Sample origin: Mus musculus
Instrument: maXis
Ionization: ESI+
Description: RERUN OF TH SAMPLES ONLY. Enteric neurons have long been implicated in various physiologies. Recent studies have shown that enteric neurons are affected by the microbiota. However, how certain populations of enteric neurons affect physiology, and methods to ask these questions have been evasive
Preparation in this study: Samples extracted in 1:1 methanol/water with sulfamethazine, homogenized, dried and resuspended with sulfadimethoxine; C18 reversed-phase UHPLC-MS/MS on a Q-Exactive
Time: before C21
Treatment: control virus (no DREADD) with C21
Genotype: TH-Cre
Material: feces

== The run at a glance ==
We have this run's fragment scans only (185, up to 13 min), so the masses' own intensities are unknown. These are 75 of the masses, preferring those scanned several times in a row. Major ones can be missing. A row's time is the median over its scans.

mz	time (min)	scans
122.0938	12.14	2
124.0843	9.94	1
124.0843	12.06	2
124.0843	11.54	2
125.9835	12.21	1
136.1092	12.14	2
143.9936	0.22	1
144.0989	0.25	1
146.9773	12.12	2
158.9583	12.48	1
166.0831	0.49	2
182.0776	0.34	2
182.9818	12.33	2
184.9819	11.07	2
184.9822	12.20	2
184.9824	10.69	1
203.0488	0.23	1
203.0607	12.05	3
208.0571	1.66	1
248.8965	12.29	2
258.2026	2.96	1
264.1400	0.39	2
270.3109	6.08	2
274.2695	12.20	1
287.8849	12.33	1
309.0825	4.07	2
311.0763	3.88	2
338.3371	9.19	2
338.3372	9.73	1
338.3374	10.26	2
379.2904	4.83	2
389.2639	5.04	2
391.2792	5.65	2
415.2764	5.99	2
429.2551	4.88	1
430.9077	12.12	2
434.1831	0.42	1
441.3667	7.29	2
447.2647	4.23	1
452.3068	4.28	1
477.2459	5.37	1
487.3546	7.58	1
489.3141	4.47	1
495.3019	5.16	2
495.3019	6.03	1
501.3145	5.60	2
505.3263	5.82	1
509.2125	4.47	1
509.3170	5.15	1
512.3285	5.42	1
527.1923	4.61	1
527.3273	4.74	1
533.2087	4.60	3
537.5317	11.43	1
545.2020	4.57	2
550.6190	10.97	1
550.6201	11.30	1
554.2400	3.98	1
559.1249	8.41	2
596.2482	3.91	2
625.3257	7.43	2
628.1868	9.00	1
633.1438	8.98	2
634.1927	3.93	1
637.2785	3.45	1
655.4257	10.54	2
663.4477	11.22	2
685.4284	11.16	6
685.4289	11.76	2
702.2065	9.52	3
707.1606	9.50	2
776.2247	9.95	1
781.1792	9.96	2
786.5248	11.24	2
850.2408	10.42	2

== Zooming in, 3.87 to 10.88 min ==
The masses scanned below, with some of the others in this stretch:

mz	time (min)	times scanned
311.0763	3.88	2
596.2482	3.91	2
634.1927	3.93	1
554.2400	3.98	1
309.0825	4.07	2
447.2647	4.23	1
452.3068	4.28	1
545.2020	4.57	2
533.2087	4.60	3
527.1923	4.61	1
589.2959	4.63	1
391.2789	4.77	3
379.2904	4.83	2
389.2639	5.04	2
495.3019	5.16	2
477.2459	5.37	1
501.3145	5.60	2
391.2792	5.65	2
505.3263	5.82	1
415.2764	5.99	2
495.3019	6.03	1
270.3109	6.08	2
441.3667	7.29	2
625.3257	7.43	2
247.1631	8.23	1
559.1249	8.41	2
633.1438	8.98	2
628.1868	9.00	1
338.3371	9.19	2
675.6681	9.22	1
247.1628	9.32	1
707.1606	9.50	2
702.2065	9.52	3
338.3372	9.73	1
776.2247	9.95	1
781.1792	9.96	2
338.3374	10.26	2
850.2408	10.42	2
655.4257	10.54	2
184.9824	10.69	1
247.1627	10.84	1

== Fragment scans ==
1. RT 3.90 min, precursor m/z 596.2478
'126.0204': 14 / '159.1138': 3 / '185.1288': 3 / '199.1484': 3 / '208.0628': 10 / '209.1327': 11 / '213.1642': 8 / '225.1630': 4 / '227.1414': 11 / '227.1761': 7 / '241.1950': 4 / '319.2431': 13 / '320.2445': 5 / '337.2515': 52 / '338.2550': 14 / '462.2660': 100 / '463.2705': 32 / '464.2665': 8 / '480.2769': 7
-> Tentatively 3-Sulfocholyltaurine, CC(CCC(=O)NCCS(=O)(=O)O)C1CCC2C3C(O)CC4CC(OS(=O)(=O)O)CCC4(C)C3CC(O)C12C or a related isomer (C26H45NO10S2, [M+H]+). Class: Steroids and steroid derivatives.
Candidates for C26H45NO10S2 [M+H]+, with the chance of each: 3-Sulfocholyltaurine, CC(CCC(=O)NCCS(=O)(=O)O)C1CCC2C3C(O)CC4CC(OS(=O)(=O)O)CCC4(C)C3CC(O)C12C 0.40; CC(CCC(=O)NCCS(=O)(=O)O)C1CCC2C3C(OS(=O)(=O)O)CC4CC(O)CCC4(C)C3CC(O)C12C 0.13; CC(CCC(=O)NCCS(=O)(=O)O)C1CCC2C3C(OS(=O)(=O)O)C(O)C4CC(O)CCC4(C)C3CCC12C 0.06; none of these 0.41
Peak assignments: m/z 126.0204 C2H8NO3S+; m/z 208.0628 C7H14NO4S+; m/z 227.1414 C16H19O+; m/z 227.1761 C17H23+

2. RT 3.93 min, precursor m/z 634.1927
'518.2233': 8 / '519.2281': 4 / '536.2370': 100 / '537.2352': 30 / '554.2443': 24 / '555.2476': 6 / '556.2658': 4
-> Best ion formula, uncertain: C34H28N5O8+. Another ion of the same compound would help confirm this. Some main peaks are unassigned, so the spectrum may be mixed.

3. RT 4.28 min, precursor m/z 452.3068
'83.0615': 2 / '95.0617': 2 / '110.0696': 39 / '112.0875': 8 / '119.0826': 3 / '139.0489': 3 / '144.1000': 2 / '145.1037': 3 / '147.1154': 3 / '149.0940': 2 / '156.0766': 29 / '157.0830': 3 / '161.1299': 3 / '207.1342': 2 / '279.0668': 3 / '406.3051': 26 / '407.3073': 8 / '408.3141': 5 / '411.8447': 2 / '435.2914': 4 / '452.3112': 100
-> Best ion formula, uncertain: C24H42N3O5+. This scan alone may not settle the call.
Peak assignments: m/z 83.0615 C4H7N2+; m/z 95.0617 C5H7N2+; m/z 110.0696 C5H8N3+; m/z 112.0875 C5H10N3+; m/z 119.0826 C4H11N2O2+; m/z 139.0489 C6H7N2O2+; m/z 144.1000 C7H14NO2+; m/z 147.1154 C11H15+; m/z 156.0766 C6H10N3O2+; m/z 161.1299 C12H17+; m/z 207.1342 C8H19N2O4+; m/z 406.3051 C23H40N3O3+ (loss of CH2O2); m/z 452.3112 C24H42N3O5+ precursor

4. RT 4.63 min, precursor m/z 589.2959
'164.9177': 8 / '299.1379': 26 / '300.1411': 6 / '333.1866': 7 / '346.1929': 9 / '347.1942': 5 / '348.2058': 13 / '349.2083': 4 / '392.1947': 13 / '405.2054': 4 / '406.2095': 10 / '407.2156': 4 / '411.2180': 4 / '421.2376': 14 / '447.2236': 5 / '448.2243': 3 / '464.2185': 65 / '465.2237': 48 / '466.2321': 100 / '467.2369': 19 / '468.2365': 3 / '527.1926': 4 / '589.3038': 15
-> Ion C33H41N4O6+, likely [M+H]+ of C33H40N4O6; structure open. Class: Tetrapyrroles and derivatives.
Candidates for C33H40N4O6 [M+H]+, with the chance of each: CC=C1C(=CC2=NC(=Cc3[nH]c(CC4NC(=O)C(CC)=C4C)c(C)c3CCC(=O)O)C(CCC(=O)O)=C2C)NC(=O)C1C (in silico) 0.13; none of these 0.87
Peak assignments: m/z 299.1379 C17H19N2O3+; m/z 348.2058 C22H26N3O+; m/z 405.2054 C26H29O4+; m/z 406.2095 C24H28N3O3+; m/z 465.2237 C28H33O6+; m/z 589.3038 C33H41N4O6+ precursor

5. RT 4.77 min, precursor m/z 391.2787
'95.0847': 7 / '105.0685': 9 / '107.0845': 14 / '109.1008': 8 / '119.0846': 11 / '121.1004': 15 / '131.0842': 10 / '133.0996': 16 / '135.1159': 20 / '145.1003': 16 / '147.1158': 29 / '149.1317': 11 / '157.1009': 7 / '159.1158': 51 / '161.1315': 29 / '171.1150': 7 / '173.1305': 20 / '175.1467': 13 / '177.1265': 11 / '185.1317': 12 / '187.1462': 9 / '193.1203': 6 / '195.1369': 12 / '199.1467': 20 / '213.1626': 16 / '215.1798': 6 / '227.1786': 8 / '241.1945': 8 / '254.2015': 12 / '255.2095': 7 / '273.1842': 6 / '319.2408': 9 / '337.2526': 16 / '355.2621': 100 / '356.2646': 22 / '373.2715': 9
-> Ion C24H39O4+, likely [M+H]+ of C24H38O4; structure open. Class: Steroids and steroid derivatives.
Candidates, with the chance of each: CC(CCC(=O)O)C1CCC2C3CC(=O)C4CC(O)CCC4(C)C3CCC12C as [M+H]+ 0.16; 3beta,7beta-Dihydroxychol-5-en-24-oic Acid, CC(CCC(=O)O)C1CCC2C3C(O)C=C4CC(O)CCC4(C)C3CCC12C as [M+H]+ 0.06; Muricholic acid, CC(CCC(=O)O)C1CCC2C3C(O)C(O)C4CC(O)CCC4(C)C3CCC12C as [M+H-H2O]+ 0.04; 12alpha-hydroxy-3-oxo-5beta-cholan-24-oate, CC(CCC(=O)O)C1CCC2C3CCC4CC(=O)CCC4(C)C3CC(O)C12C as [M+H]+ 0.04; none of these 0.70
Peak assignments: m/z 95.0847 C7H11+; m/z 105.0685 C8H9+; m/z 107.0845 C8H11+; m/z 109.1008 C8H13+; m/z 119.0846 C9H11+; m/z 121.1004 C9H13+; m/z 131.0842 C10H11+; m/z 133.0996 C10H13+; m/z 135.1159 C10H15+; m/z 145.1003 C11H13+; m/z 147.1158 C11H15+; m/z 149.1317 C11H17+; m/z 157.1009 C12H13+; m/z 159.1158 C12H15+; m/z 161.1315 C12H17+; m/z 171.1150 C13H15+; m/z 173.1305 C13H17+; m/z 175.1467 C13H19+; m/z 177.1265 C12H17O+; m/z 185.1317 C14H17+; m/z 187.1462 C14H19+; m/z 193.1203 C12H17O2+; m/z 195.1369 C12H19O2+; m/z 199.1467 C15H19+; m/z 213.1626 C16H21+; m/z 215.1798 C16H23+; m/z 227.1786 C17H23+; m/z 241.1945 C18H25+; m/z 255.2095 C19H27+; m/z 273.1842 C18H25O2+; m/z 319.2408 C24H31+; m/z 337.2526 C24H33O+ (loss of 3 H2O); m/z 355.2621 C24H35O2+ (loss of 2 H2O); m/z 373.2715 C24H37O3+ (loss of H2O)

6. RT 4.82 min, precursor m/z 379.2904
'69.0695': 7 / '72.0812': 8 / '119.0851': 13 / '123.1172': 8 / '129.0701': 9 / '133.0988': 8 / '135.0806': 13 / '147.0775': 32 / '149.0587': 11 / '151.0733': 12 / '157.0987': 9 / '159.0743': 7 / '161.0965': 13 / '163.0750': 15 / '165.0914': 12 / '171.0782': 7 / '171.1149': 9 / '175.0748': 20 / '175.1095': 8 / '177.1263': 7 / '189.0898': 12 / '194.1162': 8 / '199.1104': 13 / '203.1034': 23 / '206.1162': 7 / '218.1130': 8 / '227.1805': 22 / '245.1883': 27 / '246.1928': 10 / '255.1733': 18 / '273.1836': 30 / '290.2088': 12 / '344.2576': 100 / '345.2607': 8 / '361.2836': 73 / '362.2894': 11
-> Ion C22H39N2O3+, likely [M+H]+ of C22H38N2O3; structure open.
Peak assignments: m/z 69.0695 C5H9+; m/z 72.0812 C4H10N+; m/z 119.0851 C9H11+; m/z 123.1172 C9H15+; m/z 129.0701 C10H9+; m/z 133.0988 C10H13+; m/z 135.0806 C9H11O+; m/z 147.0775 C5H11N2O3+; m/z 149.0587 C9H9O2+; m/z 151.0733 C9H11O2+; m/z 157.0987 C12H13+; m/z 159.0743 C6H11N2O3+; m/z 161.0965 C11H13O+; m/z 163.0750 C10H11O2+; m/z 165.0914 C10H13O2+; m/z 171.0782 C12H11O+; m/z 171.1149 C13H15+; m/z 175.0748 C11H11O2+; m/z 175.1095 C12H15O+; m/z 177.1263 C12H17O+; m/z 189.0898 C12H13O2+; m/z 194.1162 C11H16NO2+; m/z 199.1104 C14H15O+; m/z 203.1034 C13H15O2+; m/z 206.1162 C12H16NO2+; m/z 245.1883 C17H25O+; m/z 290.2088 C18H28NO2+ (loss of C4H11NO); m/z 344.2576 C22H34NO2+ (loss of H2O + NH3); m/z 361.2836 C22H37N2O2+ (loss of H2O)

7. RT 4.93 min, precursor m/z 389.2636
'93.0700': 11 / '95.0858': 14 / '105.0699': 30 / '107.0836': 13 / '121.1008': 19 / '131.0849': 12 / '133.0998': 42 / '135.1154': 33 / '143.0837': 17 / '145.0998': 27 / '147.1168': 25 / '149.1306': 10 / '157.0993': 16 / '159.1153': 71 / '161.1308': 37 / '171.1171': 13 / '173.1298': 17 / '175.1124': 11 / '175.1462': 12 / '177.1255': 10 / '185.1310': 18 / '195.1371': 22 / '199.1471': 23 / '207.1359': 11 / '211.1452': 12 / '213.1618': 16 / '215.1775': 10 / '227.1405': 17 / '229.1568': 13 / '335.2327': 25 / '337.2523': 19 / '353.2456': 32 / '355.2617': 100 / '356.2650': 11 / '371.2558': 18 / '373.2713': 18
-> Composition C24H37O4+; not identified further. Class: Steroids and steroid derivatives.
Peak assignments: m/z 93.0700 C7H9+; m/z 95.0858 C7H11+; m/z 105.0699 C8H9+; m/z 107.0836 C8H11+; m/z 121.1008 C9H13+; m/z 131.0849 C10H11+; m/z 133.0998 C10H13+; m/z 135.1154 C10H15+; m/z 143.0837 C11H11+; m/z 145.0998 C11H13+; m/z 147.1168 C11H15+; m/z 149.1306 C11H17+; m/z 157.0993 C12H13+; m/z 159.1153 C12H15+; m/z 161.1308 C12H17+; m/z 171.1171 C13H15+; m/z 173.1298 C13H17+; m/z 175.1124 C12H15O+; m/z 175.1462 C13H19+; m/z 177.1255 C12H17O+; m/z 185.1310 C14H17+; m/z 195.1371 C12H19O2+; m/z 199.1471 C15H19+; m/z 207.1359 C13H19O2+; m/z 211.1452 C16H19+; m/z 213.1618 C16H21+; m/z 215.1775 C16H23+; m/z 227.1405 C16H19O+; m/z 229.1568 C16H21O+; m/z 335.2327 C24H31O+ (loss of 3 H2O); m/z 353.2456 C24H33O2+ (loss of 2 H2O); m/z 371.2558 C24H35O3+ (loss of H2O)

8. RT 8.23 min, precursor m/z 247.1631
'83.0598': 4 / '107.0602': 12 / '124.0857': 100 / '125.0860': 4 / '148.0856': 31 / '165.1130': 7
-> Best ion formula, uncertain: C12H19N6+.
Peak assignments: m/z 83.0598 C4H7N2+; m/z 107.0602 C6H7N2+; m/z 124.0857 C6H10N3+; m/z 148.0856 C8H10N3+ (loss of C4H9N3); m/z 165.1130 C8H13N4+ (loss of C4H6N2)

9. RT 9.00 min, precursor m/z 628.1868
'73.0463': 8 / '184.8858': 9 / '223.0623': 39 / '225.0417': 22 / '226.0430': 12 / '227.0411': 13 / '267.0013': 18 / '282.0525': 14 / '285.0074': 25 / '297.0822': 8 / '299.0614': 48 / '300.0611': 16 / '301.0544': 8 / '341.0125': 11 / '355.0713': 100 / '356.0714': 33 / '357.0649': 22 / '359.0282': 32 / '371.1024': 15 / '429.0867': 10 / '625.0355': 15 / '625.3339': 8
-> Likely siloxane background ion.

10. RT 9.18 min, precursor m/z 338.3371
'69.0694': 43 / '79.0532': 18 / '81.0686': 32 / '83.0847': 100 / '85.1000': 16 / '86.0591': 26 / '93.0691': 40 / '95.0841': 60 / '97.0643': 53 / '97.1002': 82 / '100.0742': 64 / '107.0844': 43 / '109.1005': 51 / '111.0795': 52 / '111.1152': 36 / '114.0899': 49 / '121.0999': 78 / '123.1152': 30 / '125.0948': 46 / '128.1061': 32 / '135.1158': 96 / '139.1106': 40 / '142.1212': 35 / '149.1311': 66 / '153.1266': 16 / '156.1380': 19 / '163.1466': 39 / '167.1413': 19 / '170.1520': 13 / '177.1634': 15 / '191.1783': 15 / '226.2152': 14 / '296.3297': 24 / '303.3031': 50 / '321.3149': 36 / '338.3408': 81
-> Best ion formula, uncertain: C22H44NO+.
Peak assignments: m/z 69.0694 C5H9+; m/z 79.0532 C6H7+; m/z 81.0686 C6H9+; m/z 83.0847 C6H11+; m/z 85.1000 C6H13+; m/z 86.0591 C4H8NO+; m/z 93.0691 C7H9+; m/z 95.0841 C7H11+; m/z 97.0643 C6H9O+; m/z 97.1002 C7H13+; m/z 100.0742 C5H10NO+; m/z 107.0844 C8H11+; m/z 109.1005 C8H13+; m/z 111.0795 C7H11O+; m/z 111.1152 C8H15+; m/z 114.0899 C6H12NO+; m/z 121.0999 C9H13+; m/z 123.1152 C9H15+; m/z 125.0948 C8H13O+; m/z 128.1061 C7H14NO+; m/z 135.1158 C10H15+; m/z 139.1106 C9H15O+; m/z 142.1212 C8H16NO+; m/z 149.1311 C11H17+; m/z 153.1266 C10H17O+; m/z 156.1380 C9H18NO+; m/z 163.1466 C12H19+; m/z 167.1413 C11H19O+; m/z 170.1520 C10H20NO+; m/z 177.1634 C13H21+; m/z 226.2152 C14H28NO+; m/z 296.3297 C20H42N+ (loss of C2H2O); m/z 303.3031 C22H39+ (loss of H2O + NH3); m/z 321.3149 C22H41O+ (loss of NH3); m/z 338.3408 C22H44NO+ precursor

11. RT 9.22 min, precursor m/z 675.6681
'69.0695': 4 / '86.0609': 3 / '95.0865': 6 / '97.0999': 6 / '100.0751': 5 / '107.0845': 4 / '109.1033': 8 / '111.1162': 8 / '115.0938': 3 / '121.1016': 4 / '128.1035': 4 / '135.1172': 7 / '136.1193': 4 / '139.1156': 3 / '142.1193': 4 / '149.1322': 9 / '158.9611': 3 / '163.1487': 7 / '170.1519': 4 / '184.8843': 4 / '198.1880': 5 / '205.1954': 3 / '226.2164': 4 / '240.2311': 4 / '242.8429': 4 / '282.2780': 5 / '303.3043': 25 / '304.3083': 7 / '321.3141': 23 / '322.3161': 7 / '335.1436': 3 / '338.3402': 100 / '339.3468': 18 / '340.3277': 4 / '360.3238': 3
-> Best ion formula, uncertain: C44H87N2O2+. This scan alone may not settle the call.
Peak assignments: m/z 95.0865 C7H11+; m/z 97.0999 C7H13+; m/z 100.0751 C5H10NO+; m/z 111.1162 C8H15+; m/z 121.1016 C9H13+; m/z 135.1172 C10H15+; m/z 149.1322 C11H17+; m/z 163.1487 C12H19+; m/z 226.2164 C14H28NO+; m/z 240.2311 C15H30NO+; m/z 282.2780 C18H36NO+; m/z 303.3043 C22H39+; m/z 321.3141 C22H41O+; m/z 338.3402 C22H44NO+

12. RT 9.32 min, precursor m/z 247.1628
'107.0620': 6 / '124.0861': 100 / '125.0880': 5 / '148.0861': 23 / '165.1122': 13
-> Best ion formula, uncertain: C12H19N6+.
Peak assignments: m/z 124.0861 C6H10N3+; m/z 148.0861 C8H10N3+ (loss of C4H9N3); m/z 165.1122 C8H13N4+ (loss of C4H6N2)

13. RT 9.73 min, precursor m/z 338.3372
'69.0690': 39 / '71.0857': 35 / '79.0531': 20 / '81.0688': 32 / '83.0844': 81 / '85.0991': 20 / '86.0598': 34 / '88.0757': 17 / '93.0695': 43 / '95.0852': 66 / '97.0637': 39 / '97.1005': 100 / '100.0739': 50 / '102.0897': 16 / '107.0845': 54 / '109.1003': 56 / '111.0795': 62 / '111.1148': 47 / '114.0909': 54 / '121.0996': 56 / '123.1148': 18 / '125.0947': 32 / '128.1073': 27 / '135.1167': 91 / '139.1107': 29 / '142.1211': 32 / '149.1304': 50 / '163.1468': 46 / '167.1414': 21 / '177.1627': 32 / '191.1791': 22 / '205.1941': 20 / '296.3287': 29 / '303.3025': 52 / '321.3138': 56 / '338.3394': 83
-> Ion C22H44NO+, likely [M+H]+ of C22H43NO; structure open. Class: Fatty Acyls.
Peak assignments: m/z 69.0690 C5H9+; m/z 71.0857 C5H11+; m/z 79.0531 C6H7+; m/z 81.0688 C6H9+; m/z 83.0844 C6H11+; m/z 85.0991 C6H13+; m/z 86.0598 C4H8NO+; m/z 88.0757 C4H10NO+; m/z 93.0695 C7H9+; m/z 95.0852 C7H11+; m/z 97.0637 C6H9O+; m/z 97.1005 C7H13+; m/z 100.0739 C5H10NO+; m/z 102.0897 C5H12NO+; m/z 107.0845 C8H11+; m/z 109.1003 C8H13+; m/z 111.0795 C7H11O+; m/z 111.1148 C8H15+; m/z 114.0909 C6H12NO+; m/z 121.0996 C9H13+; m/z 123.1148 C9H15+; m/z 125.0947 C8H13O+; m/z 128.1073 C7H14NO+; m/z 135.1167 C10H15+; m/z 139.1107 C9H15O+; m/z 142.1211 C8H16NO+; m/z 149.1304 C11H17+; m/z 163.1468 C12H19+; m/z 167.1414 C11H19O+; m/z 177.1627 C13H21+; m/z 296.3287 C20H42N+ (loss of C2H2O); m/z 303.3025 C22H39+ (loss of H2O + NH3); m/z 321.3138 C22H41O+ (loss of NH3); m/z 338.3394 C22H44NO+ precursor

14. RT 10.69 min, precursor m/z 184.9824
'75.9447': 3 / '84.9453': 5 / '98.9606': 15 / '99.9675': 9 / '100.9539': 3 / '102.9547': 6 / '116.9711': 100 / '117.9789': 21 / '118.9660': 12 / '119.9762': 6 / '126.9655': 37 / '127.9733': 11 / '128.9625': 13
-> Likely inorganic or metal-containing ion.

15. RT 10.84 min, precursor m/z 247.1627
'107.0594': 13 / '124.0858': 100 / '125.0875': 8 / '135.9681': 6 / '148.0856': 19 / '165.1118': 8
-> Best ion formula, uncertain: C12H19N6+.
Peak assignments: m/z 107.0594 C6H7N2+; m/z 124.0858 C6H10N3+; m/z 148.0856 C8H10N3+ (loss of C4H9N3); m/z 165.1118 C8H13N4+ (loss of C4H6N2)

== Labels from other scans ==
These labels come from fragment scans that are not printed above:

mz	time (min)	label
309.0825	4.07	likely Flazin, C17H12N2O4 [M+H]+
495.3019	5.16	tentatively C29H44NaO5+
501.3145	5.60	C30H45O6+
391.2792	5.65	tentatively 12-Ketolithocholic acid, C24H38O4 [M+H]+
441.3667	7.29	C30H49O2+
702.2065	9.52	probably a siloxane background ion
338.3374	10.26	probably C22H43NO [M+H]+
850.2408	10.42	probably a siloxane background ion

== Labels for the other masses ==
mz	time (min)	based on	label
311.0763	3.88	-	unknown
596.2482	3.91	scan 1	tentatively 3-Sulfocholyltaurine or an isomer, C26H45NO10S2 [M+H]+
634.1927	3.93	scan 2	tentatively C34H28N5O8+ (the spectrum may be mixed)
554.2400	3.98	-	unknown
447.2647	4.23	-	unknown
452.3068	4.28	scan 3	tentatively C24H42N3O5+
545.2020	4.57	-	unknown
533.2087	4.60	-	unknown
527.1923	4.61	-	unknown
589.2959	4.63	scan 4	probably C33H40N4O6 [M+H]+
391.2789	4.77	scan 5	probably C24H38O4 [M+H]+
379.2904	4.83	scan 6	probably C22H38N2O3 [M+H]+
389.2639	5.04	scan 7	C24H37O4+
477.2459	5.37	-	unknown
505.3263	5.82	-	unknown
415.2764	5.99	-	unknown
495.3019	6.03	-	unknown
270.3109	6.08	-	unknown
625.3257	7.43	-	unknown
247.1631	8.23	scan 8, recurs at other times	tentatively C12H19N6+ (perhaps background, or a peak's tail)
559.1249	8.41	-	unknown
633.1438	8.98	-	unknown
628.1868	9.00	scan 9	probably a siloxane background ion
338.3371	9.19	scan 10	tentatively C22H44NO+
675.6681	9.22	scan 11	tentatively C44H87N2O2+
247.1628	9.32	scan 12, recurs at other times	tentatively C12H19N6+ (perhaps background, or a peak's tail)
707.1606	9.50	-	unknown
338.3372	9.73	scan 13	probably C22H43NO [M+H]+
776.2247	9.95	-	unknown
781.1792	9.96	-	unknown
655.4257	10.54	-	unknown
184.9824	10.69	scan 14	probably an inorganic or metal-containing ion
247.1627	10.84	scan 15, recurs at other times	tentatively C12H19N6+ (perhaps background, or a peak's tail)